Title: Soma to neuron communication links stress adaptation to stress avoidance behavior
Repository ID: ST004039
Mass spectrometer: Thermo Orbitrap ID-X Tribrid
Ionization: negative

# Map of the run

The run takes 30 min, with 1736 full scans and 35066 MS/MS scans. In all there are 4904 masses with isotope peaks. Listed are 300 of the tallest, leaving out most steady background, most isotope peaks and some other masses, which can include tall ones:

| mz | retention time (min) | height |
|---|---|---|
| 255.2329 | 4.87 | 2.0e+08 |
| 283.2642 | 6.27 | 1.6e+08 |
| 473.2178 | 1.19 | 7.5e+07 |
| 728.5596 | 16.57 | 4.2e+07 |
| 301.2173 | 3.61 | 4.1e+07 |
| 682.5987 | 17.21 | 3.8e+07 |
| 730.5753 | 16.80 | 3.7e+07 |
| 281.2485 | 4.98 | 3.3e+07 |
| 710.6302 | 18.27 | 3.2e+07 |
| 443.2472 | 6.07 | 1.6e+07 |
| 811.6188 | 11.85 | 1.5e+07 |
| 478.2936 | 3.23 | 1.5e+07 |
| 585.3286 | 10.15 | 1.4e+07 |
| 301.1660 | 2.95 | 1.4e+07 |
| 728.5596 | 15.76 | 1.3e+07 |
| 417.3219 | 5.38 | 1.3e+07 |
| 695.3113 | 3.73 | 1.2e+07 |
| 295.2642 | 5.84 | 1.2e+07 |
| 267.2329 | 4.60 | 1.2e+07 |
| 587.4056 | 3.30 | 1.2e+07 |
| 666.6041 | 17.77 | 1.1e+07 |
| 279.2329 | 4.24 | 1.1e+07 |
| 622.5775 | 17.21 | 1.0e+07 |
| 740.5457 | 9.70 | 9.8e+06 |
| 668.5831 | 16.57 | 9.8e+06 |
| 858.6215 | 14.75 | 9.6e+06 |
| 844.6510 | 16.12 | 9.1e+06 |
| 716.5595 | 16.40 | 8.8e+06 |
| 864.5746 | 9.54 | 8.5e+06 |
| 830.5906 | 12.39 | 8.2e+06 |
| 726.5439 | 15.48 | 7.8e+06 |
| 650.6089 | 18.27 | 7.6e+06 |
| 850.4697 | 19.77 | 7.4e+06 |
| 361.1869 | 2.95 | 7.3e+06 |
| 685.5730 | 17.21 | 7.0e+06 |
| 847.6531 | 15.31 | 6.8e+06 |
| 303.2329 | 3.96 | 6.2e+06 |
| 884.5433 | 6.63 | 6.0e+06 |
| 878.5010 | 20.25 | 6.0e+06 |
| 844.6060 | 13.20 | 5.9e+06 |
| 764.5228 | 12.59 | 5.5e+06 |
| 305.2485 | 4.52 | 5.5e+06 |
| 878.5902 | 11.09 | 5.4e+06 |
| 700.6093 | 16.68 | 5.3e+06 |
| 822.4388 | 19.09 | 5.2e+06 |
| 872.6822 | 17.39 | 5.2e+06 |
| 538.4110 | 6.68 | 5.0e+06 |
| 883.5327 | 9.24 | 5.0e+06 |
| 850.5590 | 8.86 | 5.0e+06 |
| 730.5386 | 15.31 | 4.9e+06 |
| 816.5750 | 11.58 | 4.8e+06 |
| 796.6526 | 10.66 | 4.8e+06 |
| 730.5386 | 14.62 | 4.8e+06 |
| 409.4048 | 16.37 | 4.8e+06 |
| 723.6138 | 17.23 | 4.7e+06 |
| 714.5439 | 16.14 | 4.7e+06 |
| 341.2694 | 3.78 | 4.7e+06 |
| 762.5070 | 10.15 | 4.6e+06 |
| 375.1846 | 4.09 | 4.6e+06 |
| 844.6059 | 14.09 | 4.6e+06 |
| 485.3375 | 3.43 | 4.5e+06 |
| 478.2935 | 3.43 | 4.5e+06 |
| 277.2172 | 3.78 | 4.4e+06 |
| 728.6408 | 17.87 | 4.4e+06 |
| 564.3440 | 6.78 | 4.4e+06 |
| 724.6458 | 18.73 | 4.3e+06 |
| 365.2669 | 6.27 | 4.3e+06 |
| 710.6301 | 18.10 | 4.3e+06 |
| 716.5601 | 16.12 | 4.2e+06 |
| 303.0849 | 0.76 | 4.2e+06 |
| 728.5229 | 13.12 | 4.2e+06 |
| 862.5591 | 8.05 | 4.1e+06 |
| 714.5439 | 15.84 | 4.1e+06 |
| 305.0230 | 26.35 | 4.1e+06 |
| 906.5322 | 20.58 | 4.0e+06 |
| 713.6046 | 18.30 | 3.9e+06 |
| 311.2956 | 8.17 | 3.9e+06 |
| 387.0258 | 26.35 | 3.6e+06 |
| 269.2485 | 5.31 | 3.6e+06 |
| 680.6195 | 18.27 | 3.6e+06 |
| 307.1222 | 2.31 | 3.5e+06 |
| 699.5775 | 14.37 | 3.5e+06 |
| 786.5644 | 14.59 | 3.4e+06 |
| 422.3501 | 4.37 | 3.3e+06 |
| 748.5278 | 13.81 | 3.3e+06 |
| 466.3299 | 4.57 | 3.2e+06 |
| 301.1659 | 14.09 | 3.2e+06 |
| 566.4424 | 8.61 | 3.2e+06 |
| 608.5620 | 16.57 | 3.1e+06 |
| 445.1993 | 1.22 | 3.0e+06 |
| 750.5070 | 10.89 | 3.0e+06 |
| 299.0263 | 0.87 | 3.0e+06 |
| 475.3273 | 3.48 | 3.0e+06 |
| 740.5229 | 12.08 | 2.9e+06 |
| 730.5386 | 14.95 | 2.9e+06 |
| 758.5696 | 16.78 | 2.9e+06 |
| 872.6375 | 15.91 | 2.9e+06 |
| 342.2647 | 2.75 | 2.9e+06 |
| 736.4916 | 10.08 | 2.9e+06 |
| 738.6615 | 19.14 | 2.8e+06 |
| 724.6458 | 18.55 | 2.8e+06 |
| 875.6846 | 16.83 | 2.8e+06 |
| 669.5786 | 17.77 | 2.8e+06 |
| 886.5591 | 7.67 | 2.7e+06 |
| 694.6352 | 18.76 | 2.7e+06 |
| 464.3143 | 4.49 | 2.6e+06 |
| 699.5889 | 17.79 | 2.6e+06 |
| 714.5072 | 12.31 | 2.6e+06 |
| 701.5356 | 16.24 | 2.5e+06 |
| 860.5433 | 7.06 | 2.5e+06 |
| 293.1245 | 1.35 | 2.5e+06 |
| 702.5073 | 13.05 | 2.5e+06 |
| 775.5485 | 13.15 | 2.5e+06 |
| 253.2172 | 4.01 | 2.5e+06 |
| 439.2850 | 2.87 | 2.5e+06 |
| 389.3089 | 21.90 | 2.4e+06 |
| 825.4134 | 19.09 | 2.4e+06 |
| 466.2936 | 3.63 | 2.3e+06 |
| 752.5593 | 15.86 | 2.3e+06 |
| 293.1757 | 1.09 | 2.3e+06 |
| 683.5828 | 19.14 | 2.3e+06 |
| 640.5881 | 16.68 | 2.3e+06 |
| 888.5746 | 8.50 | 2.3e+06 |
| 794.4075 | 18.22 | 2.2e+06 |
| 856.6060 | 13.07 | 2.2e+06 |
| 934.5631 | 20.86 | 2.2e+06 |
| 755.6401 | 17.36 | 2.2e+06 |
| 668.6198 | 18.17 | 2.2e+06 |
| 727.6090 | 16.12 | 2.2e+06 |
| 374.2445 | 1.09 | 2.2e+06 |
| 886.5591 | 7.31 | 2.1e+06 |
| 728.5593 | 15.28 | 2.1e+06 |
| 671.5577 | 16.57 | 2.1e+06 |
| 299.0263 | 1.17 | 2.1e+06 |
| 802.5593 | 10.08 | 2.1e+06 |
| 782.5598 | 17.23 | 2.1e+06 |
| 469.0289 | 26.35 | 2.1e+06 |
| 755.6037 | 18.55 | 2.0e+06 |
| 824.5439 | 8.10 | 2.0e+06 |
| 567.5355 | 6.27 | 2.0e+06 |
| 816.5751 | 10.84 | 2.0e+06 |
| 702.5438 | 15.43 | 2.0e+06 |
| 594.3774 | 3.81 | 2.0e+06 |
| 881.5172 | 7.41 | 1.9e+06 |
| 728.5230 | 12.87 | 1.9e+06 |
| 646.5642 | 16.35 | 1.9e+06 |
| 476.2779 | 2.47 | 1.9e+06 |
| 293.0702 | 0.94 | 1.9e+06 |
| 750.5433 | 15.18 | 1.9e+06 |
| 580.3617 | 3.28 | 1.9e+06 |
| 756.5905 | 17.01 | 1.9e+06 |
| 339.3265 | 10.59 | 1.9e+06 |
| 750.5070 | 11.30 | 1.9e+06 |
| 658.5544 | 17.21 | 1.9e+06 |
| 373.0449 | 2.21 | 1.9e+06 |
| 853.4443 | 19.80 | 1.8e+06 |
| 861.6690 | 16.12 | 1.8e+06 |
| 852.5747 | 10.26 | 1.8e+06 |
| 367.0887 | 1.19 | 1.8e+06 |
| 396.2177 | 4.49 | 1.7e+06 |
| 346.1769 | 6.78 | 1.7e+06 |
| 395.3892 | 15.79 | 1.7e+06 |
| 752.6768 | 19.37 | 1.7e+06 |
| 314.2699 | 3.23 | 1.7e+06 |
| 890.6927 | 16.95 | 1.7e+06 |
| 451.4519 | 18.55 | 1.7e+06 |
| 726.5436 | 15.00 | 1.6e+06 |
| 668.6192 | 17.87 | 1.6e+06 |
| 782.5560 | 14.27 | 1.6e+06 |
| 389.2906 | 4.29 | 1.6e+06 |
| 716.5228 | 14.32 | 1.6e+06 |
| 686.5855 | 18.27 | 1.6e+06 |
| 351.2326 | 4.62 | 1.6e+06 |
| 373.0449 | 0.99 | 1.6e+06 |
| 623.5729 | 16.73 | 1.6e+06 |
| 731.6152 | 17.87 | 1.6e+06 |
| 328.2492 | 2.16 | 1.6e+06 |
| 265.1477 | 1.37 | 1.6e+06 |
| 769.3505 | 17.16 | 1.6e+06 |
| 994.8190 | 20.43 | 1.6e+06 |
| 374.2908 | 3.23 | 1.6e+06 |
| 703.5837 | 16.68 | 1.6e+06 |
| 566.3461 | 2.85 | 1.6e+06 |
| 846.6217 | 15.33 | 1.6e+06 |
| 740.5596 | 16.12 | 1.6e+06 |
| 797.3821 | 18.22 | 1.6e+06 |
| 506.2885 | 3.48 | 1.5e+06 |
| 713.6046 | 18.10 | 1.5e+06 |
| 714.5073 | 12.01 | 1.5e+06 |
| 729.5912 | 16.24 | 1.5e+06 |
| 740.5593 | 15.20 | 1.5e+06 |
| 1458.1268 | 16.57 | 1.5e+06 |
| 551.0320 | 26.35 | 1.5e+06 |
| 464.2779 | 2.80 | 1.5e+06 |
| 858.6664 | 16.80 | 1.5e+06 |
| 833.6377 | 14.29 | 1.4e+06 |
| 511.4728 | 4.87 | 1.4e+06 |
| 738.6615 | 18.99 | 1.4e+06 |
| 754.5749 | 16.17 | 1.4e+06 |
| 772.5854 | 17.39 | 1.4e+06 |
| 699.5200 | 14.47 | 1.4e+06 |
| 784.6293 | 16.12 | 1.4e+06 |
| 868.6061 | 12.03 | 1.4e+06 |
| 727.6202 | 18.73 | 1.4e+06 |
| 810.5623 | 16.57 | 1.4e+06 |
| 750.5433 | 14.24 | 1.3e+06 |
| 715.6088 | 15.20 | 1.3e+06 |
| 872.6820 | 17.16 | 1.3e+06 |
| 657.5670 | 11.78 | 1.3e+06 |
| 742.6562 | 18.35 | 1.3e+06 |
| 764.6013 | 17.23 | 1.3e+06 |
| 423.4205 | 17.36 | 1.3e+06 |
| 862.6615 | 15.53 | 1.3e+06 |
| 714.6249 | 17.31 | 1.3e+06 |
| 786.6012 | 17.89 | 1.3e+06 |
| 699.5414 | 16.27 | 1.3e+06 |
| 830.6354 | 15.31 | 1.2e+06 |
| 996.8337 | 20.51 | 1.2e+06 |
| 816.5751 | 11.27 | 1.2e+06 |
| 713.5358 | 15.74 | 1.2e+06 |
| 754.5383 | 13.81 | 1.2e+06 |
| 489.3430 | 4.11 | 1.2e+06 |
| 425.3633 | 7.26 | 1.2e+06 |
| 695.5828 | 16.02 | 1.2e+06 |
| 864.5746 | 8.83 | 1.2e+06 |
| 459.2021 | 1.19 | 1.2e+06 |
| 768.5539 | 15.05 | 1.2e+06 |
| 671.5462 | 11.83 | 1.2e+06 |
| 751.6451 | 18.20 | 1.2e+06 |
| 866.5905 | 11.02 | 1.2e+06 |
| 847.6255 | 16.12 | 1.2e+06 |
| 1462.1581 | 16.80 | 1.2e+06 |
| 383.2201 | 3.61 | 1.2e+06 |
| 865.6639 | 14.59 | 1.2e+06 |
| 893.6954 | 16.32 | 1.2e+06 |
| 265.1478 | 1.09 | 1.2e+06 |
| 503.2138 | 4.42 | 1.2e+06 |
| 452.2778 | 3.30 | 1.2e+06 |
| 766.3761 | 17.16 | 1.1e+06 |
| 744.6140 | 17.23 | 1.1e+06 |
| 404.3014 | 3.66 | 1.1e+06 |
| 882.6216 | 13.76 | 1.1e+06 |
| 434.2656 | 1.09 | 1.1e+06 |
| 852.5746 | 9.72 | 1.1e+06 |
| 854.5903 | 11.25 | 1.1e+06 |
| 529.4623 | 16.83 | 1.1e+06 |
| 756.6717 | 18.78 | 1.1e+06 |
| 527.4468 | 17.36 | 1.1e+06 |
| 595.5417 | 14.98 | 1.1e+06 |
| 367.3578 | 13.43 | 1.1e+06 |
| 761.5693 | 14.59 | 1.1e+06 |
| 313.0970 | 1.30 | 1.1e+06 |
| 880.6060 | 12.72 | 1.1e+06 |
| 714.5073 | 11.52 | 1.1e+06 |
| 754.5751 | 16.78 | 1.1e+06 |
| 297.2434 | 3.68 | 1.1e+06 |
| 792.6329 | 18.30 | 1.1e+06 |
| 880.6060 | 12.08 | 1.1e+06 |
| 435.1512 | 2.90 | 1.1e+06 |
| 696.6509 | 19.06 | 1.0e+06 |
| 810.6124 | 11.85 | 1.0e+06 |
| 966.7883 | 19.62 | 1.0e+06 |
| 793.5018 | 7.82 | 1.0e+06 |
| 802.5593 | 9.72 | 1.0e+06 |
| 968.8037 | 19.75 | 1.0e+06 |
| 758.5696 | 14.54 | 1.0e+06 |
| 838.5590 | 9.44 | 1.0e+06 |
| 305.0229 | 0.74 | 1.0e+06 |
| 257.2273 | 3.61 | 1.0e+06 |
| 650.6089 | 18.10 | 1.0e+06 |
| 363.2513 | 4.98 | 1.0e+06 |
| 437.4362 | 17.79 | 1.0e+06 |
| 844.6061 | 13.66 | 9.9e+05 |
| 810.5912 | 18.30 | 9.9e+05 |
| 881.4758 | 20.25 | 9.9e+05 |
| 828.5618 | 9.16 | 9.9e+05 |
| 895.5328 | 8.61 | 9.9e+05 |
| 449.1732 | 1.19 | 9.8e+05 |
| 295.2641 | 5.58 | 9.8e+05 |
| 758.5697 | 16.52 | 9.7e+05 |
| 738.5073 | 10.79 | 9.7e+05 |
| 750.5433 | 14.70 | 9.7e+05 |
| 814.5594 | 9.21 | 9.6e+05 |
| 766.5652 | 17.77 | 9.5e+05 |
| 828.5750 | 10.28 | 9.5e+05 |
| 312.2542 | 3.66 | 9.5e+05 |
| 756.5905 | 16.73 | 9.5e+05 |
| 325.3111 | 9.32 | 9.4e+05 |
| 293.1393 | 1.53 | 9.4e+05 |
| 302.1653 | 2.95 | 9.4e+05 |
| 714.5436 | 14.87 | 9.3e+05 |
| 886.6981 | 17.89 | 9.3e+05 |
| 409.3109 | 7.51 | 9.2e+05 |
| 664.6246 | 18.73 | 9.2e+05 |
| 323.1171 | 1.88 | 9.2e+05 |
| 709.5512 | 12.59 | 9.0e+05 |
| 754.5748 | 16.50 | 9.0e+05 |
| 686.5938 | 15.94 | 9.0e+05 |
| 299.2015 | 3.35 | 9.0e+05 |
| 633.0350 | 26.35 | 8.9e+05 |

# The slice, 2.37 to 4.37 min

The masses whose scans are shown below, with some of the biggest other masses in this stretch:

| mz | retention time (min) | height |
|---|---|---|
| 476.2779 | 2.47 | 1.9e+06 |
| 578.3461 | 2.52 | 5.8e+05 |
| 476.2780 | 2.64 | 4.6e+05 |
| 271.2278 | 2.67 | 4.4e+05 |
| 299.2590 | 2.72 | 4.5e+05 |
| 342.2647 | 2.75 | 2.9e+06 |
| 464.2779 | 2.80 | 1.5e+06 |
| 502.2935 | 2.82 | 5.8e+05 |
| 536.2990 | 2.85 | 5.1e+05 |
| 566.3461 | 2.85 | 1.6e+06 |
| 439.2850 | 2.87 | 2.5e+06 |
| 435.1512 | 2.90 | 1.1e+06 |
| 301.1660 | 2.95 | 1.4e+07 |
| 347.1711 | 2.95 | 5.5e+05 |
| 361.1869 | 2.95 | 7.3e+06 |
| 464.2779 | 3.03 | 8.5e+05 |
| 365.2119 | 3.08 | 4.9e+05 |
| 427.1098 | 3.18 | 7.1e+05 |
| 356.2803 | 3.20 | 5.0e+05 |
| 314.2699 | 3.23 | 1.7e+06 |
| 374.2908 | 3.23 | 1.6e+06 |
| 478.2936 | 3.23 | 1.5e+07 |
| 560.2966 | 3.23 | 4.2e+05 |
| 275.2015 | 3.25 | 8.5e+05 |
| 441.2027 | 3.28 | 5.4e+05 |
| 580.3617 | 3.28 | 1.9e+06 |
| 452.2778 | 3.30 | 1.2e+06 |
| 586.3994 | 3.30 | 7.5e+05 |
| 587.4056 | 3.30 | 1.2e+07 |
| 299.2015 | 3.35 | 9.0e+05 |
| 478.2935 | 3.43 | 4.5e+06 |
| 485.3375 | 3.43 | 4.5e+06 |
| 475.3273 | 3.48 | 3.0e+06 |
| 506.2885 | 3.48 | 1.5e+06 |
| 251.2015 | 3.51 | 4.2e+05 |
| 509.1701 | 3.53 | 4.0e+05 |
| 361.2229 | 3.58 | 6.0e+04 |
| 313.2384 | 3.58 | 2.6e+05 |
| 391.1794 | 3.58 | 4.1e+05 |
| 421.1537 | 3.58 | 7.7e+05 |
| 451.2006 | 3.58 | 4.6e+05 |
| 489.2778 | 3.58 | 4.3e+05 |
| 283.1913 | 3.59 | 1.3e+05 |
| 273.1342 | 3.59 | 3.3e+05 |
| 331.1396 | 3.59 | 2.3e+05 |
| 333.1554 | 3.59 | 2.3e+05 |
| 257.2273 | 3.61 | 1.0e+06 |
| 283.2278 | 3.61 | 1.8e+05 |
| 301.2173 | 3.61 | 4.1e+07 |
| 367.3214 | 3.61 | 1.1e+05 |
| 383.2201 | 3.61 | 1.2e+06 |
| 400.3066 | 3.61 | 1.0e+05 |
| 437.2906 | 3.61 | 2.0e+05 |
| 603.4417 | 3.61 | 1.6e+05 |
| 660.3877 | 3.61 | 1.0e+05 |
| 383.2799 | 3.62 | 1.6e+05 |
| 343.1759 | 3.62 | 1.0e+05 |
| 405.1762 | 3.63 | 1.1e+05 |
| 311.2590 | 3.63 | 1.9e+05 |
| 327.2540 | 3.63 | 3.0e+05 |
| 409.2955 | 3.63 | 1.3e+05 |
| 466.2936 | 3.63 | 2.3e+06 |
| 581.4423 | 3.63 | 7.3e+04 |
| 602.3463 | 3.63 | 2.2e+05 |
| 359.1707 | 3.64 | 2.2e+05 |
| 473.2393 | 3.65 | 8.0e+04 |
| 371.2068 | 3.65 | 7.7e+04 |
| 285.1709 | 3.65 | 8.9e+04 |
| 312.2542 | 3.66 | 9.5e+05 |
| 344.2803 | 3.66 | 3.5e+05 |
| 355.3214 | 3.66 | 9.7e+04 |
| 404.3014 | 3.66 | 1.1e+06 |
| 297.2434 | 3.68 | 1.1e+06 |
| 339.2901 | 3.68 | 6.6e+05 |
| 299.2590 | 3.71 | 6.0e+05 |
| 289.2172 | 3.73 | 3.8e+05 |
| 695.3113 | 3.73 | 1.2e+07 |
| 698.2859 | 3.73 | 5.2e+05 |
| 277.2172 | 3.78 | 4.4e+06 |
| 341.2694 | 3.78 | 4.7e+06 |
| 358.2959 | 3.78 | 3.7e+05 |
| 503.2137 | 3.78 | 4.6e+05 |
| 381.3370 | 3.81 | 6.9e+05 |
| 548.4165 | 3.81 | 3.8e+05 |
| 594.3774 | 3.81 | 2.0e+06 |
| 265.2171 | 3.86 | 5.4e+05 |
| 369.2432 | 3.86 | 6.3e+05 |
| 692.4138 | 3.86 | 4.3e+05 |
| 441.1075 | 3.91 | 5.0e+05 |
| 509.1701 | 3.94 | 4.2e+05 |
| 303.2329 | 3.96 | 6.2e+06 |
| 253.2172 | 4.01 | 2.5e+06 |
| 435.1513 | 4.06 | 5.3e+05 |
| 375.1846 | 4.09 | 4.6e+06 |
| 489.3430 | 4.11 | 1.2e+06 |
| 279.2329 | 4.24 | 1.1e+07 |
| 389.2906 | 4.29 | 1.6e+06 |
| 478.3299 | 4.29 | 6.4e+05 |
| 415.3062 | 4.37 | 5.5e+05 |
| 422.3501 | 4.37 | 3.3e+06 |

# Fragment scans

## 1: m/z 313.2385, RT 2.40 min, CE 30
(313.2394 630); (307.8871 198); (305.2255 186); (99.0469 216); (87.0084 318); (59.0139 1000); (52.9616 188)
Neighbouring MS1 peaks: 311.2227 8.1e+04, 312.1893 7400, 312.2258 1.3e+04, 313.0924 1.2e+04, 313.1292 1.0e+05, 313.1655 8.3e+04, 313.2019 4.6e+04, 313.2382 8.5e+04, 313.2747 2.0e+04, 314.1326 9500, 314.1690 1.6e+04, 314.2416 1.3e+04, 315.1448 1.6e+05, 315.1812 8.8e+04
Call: Ion formula C18H33O4-; adduct and structure open. A better scan would help confirm this. The spectrum may be mixed.

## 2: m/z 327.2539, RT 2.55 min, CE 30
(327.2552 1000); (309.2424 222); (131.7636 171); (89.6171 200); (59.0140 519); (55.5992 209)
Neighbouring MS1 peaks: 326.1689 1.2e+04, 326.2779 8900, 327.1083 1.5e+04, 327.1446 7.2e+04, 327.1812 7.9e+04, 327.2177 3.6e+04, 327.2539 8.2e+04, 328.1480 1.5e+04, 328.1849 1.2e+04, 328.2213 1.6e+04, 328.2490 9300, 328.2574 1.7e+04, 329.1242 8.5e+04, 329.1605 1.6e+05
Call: Ion formula C19H35O4-; adduct and structure open. The spectrum may be mixed.

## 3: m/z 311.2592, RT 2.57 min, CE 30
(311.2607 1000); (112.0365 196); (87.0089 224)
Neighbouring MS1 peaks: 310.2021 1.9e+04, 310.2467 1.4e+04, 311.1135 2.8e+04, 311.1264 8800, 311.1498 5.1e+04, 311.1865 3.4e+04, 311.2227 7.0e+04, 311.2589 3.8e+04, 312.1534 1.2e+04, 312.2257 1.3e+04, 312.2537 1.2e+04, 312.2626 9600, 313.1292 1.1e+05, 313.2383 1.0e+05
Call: Ion formula probably C19H35O3-. Another ion of the same compound would help confirm this. The spectrum may be mixed.

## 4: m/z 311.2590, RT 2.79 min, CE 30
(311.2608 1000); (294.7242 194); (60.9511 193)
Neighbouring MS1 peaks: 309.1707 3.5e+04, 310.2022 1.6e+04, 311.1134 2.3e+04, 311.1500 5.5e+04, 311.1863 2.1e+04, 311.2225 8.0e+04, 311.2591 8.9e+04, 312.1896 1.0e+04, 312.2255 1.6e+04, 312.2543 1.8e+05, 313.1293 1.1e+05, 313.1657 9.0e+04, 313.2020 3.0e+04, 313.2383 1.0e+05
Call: Ion formula C19H35O3-; adduct and structure open. A better scan would help confirm this. The spectrum may be mixed.

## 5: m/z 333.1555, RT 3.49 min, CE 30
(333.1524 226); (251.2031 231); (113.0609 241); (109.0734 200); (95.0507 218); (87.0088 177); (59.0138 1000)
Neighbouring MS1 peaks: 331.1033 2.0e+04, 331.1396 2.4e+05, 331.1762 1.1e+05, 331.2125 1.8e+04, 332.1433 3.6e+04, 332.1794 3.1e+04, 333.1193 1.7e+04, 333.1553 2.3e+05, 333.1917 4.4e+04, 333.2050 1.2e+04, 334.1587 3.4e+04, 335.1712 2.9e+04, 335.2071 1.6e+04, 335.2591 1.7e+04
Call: Ion formula C15H25O8-; adduct and structure open.

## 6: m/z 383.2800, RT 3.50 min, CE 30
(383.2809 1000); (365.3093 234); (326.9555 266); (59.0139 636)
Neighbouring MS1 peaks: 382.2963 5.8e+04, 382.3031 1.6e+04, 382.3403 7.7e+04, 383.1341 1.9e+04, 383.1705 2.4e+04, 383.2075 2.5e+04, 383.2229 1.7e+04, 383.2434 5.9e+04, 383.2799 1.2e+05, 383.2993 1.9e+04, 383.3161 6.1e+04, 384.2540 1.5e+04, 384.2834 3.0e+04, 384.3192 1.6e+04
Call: Ion formula C22H39O5-; adduct and structure open.

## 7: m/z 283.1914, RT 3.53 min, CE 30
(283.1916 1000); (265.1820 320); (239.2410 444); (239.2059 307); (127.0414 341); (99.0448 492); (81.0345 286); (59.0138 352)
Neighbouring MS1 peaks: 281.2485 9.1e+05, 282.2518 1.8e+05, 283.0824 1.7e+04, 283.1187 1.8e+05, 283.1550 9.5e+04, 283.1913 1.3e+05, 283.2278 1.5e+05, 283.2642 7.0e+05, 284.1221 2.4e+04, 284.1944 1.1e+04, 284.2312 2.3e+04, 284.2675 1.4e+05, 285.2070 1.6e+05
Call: Mass differences fit H2O to 265.1820. Ion formula C16H27O4-; adduct and structure open. The spectrum may be mixed.

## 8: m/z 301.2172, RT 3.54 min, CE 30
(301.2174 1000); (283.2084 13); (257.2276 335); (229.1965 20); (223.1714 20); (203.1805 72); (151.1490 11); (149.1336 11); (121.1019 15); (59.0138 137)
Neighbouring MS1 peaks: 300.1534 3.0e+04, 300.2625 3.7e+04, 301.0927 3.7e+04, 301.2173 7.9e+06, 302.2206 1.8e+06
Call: Fragments: 257.2276 C19H29-, 59.0138 C2H3O2-. Tentative: FA 20:5 (C20H30O2, [M-H]-). Double-bond position and branching are not determined.

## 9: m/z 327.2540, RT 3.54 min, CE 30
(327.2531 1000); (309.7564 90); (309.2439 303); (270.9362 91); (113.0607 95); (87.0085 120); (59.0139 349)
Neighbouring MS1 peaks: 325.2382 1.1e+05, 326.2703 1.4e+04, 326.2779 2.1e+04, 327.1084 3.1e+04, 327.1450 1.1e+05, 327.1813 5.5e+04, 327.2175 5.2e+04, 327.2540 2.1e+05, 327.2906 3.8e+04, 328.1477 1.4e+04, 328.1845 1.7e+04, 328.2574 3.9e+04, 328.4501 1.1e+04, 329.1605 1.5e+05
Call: Assigned product ions: 309.2439 C19H33O3-, 87.0085 C3H3O3-, 59.0139 C2H3O2-. Ion formula C19H35O4-; adduct and structure open.

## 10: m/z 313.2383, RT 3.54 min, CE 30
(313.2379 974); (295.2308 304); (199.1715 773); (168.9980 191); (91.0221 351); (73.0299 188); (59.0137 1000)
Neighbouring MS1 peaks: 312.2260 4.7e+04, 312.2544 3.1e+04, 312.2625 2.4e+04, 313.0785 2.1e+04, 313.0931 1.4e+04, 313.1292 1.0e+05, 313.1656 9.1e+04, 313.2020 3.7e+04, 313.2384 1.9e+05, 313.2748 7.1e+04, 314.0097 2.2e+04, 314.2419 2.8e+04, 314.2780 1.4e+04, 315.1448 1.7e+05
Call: Ion formula C18H33O4-; adduct and structure open. A better scan would help confirm this. The spectrum may be mixed.

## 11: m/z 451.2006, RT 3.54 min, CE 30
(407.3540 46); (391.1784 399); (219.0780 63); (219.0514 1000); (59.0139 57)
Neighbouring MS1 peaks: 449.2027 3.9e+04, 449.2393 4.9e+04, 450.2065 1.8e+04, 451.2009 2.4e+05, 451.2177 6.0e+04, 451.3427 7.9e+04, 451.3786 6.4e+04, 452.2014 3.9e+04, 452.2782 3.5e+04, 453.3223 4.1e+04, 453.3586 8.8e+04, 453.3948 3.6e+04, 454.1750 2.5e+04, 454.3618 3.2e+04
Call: Candidate ion formulas, none certain: C20H35O9S-, score 0.11. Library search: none.

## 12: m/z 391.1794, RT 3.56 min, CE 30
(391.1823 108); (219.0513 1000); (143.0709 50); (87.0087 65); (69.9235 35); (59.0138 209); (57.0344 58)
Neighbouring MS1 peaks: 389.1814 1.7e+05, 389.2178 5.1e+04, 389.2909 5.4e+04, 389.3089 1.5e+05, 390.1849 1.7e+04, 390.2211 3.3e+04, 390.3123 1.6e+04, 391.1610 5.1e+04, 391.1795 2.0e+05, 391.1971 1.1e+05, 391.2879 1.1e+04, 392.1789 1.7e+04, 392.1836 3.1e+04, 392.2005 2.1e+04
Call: Candidate ion formulas, none certain: C18H31O7S-, score 0.30. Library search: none.

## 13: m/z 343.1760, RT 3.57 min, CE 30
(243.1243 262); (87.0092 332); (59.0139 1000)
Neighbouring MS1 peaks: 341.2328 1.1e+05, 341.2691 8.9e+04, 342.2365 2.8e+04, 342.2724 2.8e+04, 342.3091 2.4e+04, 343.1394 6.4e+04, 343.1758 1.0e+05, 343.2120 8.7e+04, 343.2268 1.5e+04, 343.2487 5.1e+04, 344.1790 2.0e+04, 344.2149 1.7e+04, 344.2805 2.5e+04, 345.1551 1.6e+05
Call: Fragments: 243.1243 C12H19O5-, 87.0092 C3H3O3-, 59.0139 C2H3O2-. Ion formula C17H27O7-; adduct and structure open.

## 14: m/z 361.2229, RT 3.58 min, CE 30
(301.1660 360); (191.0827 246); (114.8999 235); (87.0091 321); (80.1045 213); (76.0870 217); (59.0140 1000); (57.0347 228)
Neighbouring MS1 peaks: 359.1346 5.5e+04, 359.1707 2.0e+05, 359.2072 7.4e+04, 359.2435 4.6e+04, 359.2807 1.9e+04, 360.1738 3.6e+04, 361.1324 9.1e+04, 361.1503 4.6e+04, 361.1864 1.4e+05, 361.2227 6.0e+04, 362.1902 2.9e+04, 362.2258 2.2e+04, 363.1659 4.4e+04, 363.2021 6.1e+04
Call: Fragment formulas: 301.1660 C15H25O6-, 87.0091 C3H3O3-, 59.0140 C2H3O2-, 57.0347 C3H5O-. Ion formula C18H33O7-; adduct and structure open.

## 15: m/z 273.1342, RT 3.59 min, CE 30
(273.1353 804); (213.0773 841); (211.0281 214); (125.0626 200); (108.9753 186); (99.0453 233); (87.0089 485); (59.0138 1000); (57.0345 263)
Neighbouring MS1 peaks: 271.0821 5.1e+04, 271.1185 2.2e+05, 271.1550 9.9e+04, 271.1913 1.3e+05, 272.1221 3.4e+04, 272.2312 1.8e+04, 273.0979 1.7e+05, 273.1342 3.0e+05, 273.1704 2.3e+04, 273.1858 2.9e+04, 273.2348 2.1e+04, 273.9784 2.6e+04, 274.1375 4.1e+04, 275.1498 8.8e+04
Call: Fragments: 213.0773 C10H13O5-, 87.0089 C3H3O3-, 59.0138 C2H3O2-. Ion formula C13H21O6-; adduct and structure open.

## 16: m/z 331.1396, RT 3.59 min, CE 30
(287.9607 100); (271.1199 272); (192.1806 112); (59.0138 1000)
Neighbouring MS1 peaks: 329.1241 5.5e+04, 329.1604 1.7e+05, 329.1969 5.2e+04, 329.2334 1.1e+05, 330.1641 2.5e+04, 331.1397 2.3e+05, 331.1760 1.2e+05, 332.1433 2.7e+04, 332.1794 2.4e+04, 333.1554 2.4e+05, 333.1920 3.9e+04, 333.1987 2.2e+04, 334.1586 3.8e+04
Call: Ion formula C15H23O8-; adduct and structure open.

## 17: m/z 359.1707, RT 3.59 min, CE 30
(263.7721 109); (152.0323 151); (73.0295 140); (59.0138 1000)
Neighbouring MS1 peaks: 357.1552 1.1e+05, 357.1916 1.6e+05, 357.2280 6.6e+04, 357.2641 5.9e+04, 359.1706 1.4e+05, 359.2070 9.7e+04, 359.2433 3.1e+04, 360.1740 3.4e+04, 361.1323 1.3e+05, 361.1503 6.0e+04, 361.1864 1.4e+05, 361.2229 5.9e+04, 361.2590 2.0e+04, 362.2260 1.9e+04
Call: Fragment formulas: 73.0295 C3H5O2-, 59.0138 C2H3O2-. Ion formula C17H27O8-; adduct and structure open.

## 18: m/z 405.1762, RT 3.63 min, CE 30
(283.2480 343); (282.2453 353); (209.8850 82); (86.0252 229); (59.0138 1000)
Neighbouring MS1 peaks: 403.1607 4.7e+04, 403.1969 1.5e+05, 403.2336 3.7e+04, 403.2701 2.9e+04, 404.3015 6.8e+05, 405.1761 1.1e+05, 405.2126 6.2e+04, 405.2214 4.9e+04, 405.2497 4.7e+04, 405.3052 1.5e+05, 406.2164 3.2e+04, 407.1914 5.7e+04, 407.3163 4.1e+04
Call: Ion formula probably C18H29O10-. A better scan would help confirm this. The spectrum may be mixed.

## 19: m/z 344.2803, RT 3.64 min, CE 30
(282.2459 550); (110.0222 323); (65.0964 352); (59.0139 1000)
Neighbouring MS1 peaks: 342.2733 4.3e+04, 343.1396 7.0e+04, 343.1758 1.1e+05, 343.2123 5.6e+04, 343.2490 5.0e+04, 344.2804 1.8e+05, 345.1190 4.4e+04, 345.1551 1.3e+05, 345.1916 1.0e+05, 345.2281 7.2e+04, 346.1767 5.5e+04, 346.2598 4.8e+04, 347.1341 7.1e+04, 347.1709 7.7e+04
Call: Ion formula C19H38NO4-; adduct and structure open.

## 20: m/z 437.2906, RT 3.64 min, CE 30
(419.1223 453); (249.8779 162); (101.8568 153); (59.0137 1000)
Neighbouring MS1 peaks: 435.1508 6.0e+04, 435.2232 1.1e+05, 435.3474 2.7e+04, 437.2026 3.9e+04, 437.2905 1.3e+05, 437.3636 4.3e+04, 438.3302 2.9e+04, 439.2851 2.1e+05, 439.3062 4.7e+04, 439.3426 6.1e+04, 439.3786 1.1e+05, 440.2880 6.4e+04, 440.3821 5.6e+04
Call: Ion formula probably C25H41O6-.

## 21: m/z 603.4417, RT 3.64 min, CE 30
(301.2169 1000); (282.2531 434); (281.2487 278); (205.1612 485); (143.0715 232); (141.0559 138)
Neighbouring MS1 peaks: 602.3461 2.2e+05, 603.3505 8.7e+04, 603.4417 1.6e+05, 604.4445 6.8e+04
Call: Appears at about the same time as scan 8, and together they fit one molecule, C20H30O2, as [M-H]- there and [2M-H]- here. That would make the ion C40H59O4-.

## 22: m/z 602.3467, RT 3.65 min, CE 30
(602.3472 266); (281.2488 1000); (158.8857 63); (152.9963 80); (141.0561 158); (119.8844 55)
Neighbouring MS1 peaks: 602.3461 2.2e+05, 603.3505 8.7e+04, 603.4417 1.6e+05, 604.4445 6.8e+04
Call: Candidate ion formulas, none certain: C30H53NO9P-, score 0.15. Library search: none.

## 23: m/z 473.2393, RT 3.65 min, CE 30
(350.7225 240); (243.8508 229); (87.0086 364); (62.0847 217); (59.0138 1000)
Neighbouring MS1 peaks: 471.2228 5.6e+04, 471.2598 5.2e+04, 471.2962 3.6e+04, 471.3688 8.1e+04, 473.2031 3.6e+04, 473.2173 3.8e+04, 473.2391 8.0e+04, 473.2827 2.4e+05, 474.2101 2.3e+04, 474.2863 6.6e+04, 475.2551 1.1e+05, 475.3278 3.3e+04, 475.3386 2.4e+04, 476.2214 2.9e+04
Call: Candidate ion formulas, none certain: C23H37O10-, score 0.27. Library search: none. The spectrum may be mixed.

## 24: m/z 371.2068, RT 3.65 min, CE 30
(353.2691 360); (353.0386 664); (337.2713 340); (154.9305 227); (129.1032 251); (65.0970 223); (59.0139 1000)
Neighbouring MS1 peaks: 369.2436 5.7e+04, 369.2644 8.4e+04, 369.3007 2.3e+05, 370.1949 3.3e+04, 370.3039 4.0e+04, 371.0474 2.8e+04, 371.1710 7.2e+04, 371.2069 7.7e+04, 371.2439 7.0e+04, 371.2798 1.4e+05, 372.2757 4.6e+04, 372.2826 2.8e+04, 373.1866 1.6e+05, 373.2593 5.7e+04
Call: Ion formula probably C19H31O7-. Some main peaks are unassigned, so the spectrum may be mixed. The spectrum may be mixed.

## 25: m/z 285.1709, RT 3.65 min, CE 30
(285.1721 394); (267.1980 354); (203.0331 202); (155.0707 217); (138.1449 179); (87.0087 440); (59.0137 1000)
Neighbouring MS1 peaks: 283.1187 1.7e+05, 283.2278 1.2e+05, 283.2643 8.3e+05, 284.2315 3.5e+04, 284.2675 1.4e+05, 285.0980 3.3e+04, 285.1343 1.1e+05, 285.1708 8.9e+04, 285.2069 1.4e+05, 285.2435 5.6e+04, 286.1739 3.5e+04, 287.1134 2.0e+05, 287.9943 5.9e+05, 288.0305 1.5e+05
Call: Formula: undetermined. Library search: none. The spectrum may be mixed.

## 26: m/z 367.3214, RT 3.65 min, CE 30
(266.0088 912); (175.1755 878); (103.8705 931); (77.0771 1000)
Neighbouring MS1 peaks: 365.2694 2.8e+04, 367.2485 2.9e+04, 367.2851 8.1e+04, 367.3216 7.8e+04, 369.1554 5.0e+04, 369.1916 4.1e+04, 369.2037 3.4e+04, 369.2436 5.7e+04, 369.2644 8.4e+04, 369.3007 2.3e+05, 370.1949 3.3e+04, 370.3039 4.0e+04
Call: Ion formula C23H43O3-; adduct and structure open. A better scan would help confirm this. The spectrum may be mixed.

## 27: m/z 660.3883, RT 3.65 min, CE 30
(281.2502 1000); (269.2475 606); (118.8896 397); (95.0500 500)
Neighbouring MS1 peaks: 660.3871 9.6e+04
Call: Ion formula probably C33H59NO10P-. A better scan would help confirm this.

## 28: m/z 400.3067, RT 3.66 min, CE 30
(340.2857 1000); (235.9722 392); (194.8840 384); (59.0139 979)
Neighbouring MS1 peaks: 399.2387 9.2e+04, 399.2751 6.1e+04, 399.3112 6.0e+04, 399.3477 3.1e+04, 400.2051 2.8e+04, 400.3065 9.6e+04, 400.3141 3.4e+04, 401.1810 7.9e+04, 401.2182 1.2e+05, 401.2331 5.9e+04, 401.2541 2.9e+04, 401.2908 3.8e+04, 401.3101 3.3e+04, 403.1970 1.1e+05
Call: Assigned product ions: 340.2857 C20H38NO3-, 59.0139 C2H3O2-. Ion formula C22H42NO5-; adduct and structure open.

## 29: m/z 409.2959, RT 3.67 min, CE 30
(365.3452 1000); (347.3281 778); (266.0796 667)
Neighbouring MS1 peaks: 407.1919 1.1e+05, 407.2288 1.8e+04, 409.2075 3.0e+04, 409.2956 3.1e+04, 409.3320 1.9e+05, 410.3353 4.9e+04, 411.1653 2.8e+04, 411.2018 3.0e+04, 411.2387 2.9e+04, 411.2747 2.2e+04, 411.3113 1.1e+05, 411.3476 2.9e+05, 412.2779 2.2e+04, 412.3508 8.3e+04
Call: Ion formula probably C24H41O5-. Another ion of the same compound would help confirm this. The spectrum may be mixed.

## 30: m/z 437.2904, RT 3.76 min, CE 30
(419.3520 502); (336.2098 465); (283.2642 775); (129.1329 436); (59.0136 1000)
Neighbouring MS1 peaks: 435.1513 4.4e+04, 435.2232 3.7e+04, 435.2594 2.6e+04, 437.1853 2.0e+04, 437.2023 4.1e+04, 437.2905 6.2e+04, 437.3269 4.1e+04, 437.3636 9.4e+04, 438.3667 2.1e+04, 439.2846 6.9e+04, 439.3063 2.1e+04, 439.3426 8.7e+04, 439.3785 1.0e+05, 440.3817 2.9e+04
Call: Assigned ions: 283.2642 C18H35O2-, 59.0136 C2H3O2-. Ion formula C25H41O6-; adduct and structure open.

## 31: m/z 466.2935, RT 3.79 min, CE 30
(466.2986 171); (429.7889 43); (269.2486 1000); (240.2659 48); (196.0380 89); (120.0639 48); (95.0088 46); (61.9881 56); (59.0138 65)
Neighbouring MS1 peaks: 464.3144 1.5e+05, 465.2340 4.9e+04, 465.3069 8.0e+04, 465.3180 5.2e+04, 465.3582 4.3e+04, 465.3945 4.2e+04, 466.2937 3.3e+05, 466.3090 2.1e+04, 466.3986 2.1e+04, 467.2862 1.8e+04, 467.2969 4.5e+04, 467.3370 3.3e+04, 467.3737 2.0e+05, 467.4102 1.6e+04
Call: lysophosphatidylethanolamine; LPE 17:0; C22H46NO7P; [M-H]-. Branching and the place of the chain on the backbone are not determined.

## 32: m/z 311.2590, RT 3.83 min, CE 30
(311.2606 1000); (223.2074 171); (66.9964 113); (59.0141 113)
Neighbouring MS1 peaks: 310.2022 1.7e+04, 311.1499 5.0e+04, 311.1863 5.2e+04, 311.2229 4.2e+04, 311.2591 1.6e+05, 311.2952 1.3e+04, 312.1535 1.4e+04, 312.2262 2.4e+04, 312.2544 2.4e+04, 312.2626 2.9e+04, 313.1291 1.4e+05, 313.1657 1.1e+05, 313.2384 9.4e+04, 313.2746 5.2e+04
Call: Ion formula C19H35O3-; adduct and structure open.

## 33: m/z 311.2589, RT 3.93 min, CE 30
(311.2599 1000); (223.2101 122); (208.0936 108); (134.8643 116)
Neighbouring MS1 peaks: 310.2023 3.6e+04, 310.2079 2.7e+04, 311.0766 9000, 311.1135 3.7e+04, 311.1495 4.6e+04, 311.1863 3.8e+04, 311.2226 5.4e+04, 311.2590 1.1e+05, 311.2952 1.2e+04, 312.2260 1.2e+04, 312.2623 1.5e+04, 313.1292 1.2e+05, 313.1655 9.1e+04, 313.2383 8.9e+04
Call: Ion formula probably C19H35O3-. The spectrum may be mixed.

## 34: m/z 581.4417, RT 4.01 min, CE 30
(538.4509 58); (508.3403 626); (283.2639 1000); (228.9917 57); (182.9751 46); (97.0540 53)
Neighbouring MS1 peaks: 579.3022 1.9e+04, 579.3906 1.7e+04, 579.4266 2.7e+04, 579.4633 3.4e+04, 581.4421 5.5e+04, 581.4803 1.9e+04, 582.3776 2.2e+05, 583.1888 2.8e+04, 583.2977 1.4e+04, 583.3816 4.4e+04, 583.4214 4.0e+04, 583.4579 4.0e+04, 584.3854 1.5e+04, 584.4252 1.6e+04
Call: Candidate ion formulas, none certain: C34H61O7-, score 0.72. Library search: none.

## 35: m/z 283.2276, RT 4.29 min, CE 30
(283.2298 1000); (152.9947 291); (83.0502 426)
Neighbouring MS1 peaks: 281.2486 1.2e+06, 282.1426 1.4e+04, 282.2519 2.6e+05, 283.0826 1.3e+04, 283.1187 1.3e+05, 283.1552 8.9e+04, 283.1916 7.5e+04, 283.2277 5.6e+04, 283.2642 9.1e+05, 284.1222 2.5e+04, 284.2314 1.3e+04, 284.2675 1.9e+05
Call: Ion formula probably C17H31O3-. Another ion of the same compound would help confirm this. The spectrum may be mixed.

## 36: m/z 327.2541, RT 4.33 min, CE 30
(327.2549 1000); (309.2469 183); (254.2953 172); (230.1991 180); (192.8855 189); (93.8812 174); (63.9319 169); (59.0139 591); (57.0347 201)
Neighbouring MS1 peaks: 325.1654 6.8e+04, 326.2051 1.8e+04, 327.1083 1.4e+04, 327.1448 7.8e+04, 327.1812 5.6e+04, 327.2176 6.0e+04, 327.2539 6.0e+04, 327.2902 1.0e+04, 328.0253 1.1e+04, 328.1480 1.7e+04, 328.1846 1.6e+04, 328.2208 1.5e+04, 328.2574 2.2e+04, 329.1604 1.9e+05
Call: Ion formula probably C19H35O4-. The spectrum may be mixed.

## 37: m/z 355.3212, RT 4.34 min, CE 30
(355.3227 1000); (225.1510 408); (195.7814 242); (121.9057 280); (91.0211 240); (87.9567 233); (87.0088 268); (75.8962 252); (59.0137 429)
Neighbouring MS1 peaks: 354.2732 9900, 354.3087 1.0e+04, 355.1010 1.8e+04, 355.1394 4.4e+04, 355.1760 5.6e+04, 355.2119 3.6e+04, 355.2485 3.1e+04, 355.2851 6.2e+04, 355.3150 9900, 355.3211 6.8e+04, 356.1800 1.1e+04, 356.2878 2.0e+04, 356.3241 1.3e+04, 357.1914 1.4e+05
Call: Ion formula probably C22H43O3-. The spectrum may be mixed.

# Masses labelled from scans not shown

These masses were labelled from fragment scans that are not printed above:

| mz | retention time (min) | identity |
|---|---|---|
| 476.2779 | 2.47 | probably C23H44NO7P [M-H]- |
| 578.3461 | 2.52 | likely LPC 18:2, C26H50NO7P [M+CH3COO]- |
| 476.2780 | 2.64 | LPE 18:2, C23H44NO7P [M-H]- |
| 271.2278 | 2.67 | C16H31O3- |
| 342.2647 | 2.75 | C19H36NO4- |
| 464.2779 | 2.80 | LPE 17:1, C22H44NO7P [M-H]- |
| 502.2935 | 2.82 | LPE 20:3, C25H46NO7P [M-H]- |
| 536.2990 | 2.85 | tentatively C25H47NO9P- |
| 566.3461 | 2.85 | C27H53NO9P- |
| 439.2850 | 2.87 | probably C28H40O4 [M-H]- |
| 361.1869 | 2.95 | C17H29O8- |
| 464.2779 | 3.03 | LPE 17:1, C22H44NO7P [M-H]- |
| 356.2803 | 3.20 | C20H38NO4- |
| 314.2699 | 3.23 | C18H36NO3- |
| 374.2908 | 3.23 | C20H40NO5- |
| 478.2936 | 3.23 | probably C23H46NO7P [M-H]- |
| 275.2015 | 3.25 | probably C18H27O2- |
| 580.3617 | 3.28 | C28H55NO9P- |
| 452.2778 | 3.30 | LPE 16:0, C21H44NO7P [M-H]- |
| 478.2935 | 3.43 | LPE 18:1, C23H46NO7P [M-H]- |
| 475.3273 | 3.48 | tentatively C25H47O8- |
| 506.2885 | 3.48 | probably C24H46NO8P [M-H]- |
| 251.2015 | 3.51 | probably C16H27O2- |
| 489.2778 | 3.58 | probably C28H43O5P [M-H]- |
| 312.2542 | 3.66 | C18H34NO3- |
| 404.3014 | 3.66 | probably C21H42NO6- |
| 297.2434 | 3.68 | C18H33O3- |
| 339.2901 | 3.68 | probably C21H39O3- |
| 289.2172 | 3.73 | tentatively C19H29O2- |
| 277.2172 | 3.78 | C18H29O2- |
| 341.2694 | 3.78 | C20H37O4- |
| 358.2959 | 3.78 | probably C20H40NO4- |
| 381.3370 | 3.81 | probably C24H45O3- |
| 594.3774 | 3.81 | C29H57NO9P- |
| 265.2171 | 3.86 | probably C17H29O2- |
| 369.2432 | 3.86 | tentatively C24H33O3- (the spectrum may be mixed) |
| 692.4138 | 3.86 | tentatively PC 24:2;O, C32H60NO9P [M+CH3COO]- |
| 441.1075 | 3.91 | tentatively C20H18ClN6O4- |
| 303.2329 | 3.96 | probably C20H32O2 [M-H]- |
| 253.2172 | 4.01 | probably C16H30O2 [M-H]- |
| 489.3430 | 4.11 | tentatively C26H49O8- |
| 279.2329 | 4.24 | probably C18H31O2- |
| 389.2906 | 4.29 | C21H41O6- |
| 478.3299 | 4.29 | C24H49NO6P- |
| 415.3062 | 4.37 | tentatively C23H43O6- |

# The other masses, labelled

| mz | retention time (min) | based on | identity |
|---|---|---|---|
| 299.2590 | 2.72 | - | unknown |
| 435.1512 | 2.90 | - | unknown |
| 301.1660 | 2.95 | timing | probably [M-H]- of the molecule that gives 361.1869 (C15H26O6) |
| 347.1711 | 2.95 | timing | probably [M+HCOO]- of the molecule that gives 361.1869 (C15H26O6) |
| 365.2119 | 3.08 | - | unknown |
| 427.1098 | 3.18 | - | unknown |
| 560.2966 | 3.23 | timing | probably [M-H+CH3COONa]- of the molecule that gives 478.2936 (C23H46NO7P) |
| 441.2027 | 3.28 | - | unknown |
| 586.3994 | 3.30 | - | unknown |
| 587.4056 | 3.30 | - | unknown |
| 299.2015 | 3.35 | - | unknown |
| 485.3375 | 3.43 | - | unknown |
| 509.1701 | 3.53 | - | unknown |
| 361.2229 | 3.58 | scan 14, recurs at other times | C18H33O7- (perhaps background, or a peak's tail) |
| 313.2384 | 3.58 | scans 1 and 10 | probably C18H33O4- (the spectrum may be mixed) |
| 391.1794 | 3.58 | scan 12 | unknown |
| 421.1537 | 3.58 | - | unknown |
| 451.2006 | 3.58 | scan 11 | unknown |
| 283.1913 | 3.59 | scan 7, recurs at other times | probably C16H27O4- (the spectrum may be mixed) (perhaps background, or a peak's tail) |
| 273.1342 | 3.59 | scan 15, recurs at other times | C13H21O6- (perhaps background, or a peak's tail) |
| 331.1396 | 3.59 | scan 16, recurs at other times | C15H23O8- (perhaps background, or a peak's tail) |
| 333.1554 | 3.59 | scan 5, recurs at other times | C15H25O8- (perhaps background, or a peak's tail) |
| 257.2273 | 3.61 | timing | probably an in-source fragment of the molecule that gives 301.2173 (tentatively FA 20:5 or an isomer) |
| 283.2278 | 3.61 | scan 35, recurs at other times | tentatively C17H31O3- (the spectrum may be mixed) (perhaps background, or a peak's tail) |
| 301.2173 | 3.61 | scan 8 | tentatively FA 20:5 or an isomer, C20H30O2 [M-H]- |
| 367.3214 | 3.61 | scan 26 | probably C23H43O3- (the spectrum may be mixed) |
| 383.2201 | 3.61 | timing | probably [M-H+CH3COONa]- of the molecule that gives 301.2173 (tentatively FA 20:5 or an isomer) |
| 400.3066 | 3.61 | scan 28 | C22H42NO5- |
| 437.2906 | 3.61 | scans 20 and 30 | tentatively C25H41O6- |
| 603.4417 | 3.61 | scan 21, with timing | probably [2M-H]- of the molecule that gives 301.2173 (tentatively FA 20:5 or an isomer) |
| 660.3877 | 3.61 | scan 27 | tentatively C33H59NO10P- |
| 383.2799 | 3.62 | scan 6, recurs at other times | C22H39O5- (perhaps background, or a peak's tail) |
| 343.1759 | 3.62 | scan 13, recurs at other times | C17H27O7- (perhaps background, or a peak's tail) |
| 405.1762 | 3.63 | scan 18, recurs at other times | tentatively C18H29O10- (the spectrum may be mixed) (perhaps background, or a peak's tail) |
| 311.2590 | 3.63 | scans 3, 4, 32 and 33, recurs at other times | tentatively C19H35O3- (the spectrum may be mixed) (perhaps background, or a peak's tail) |
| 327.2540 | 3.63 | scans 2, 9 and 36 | probably C19H35O4- (the spectrum may be mixed) |
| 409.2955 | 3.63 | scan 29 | tentatively C24H41O5- (the spectrum may be mixed) |
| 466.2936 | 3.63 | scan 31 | LPE 17:0, C22H46NO7P [M-H]- |
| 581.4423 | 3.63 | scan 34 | unknown |
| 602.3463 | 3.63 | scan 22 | unknown |
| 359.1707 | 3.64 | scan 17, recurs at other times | C17H27O8- (perhaps background, or a peak's tail) |
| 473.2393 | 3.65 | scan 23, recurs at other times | unknown (perhaps background, or a peak's tail) |
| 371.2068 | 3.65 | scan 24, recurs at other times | tentatively C19H31O7- (the spectrum may be mixed) (perhaps background, or a peak's tail) |
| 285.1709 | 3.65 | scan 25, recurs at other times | unknown (perhaps background, or a peak's tail) |
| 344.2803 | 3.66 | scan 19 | probably C19H38NO4- |
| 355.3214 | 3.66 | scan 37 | tentatively C22H43O3- (the spectrum may be mixed) |
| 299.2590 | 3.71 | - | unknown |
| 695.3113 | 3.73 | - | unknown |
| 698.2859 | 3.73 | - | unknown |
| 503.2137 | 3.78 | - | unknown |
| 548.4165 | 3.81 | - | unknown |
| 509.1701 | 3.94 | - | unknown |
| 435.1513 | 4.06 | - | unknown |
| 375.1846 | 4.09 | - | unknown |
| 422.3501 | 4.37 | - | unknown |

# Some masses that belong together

- At 2.95 min, 3 masses probably come from one molecule, C15H26O6: 361.1869 [M+CH3COO]-, 301.1660 [M-H]- and 347.1711 [M+HCOO]-.
- At 3.23 min, 2 masses probably come from one molecule, C23H46NO7P: 478.2936 [M-H]- and 560.2966 [M-H+CH3COONa]-.
- At 3.61 min, 4 masses probably come from one molecule, tentatively FA 20:5 or an isomer (C20H30O2): 301.2173 [M-H]-, 383.2201 [M-H+CH3COONa]-, 603.4417 [2M-H]- and 257.2273 fragment.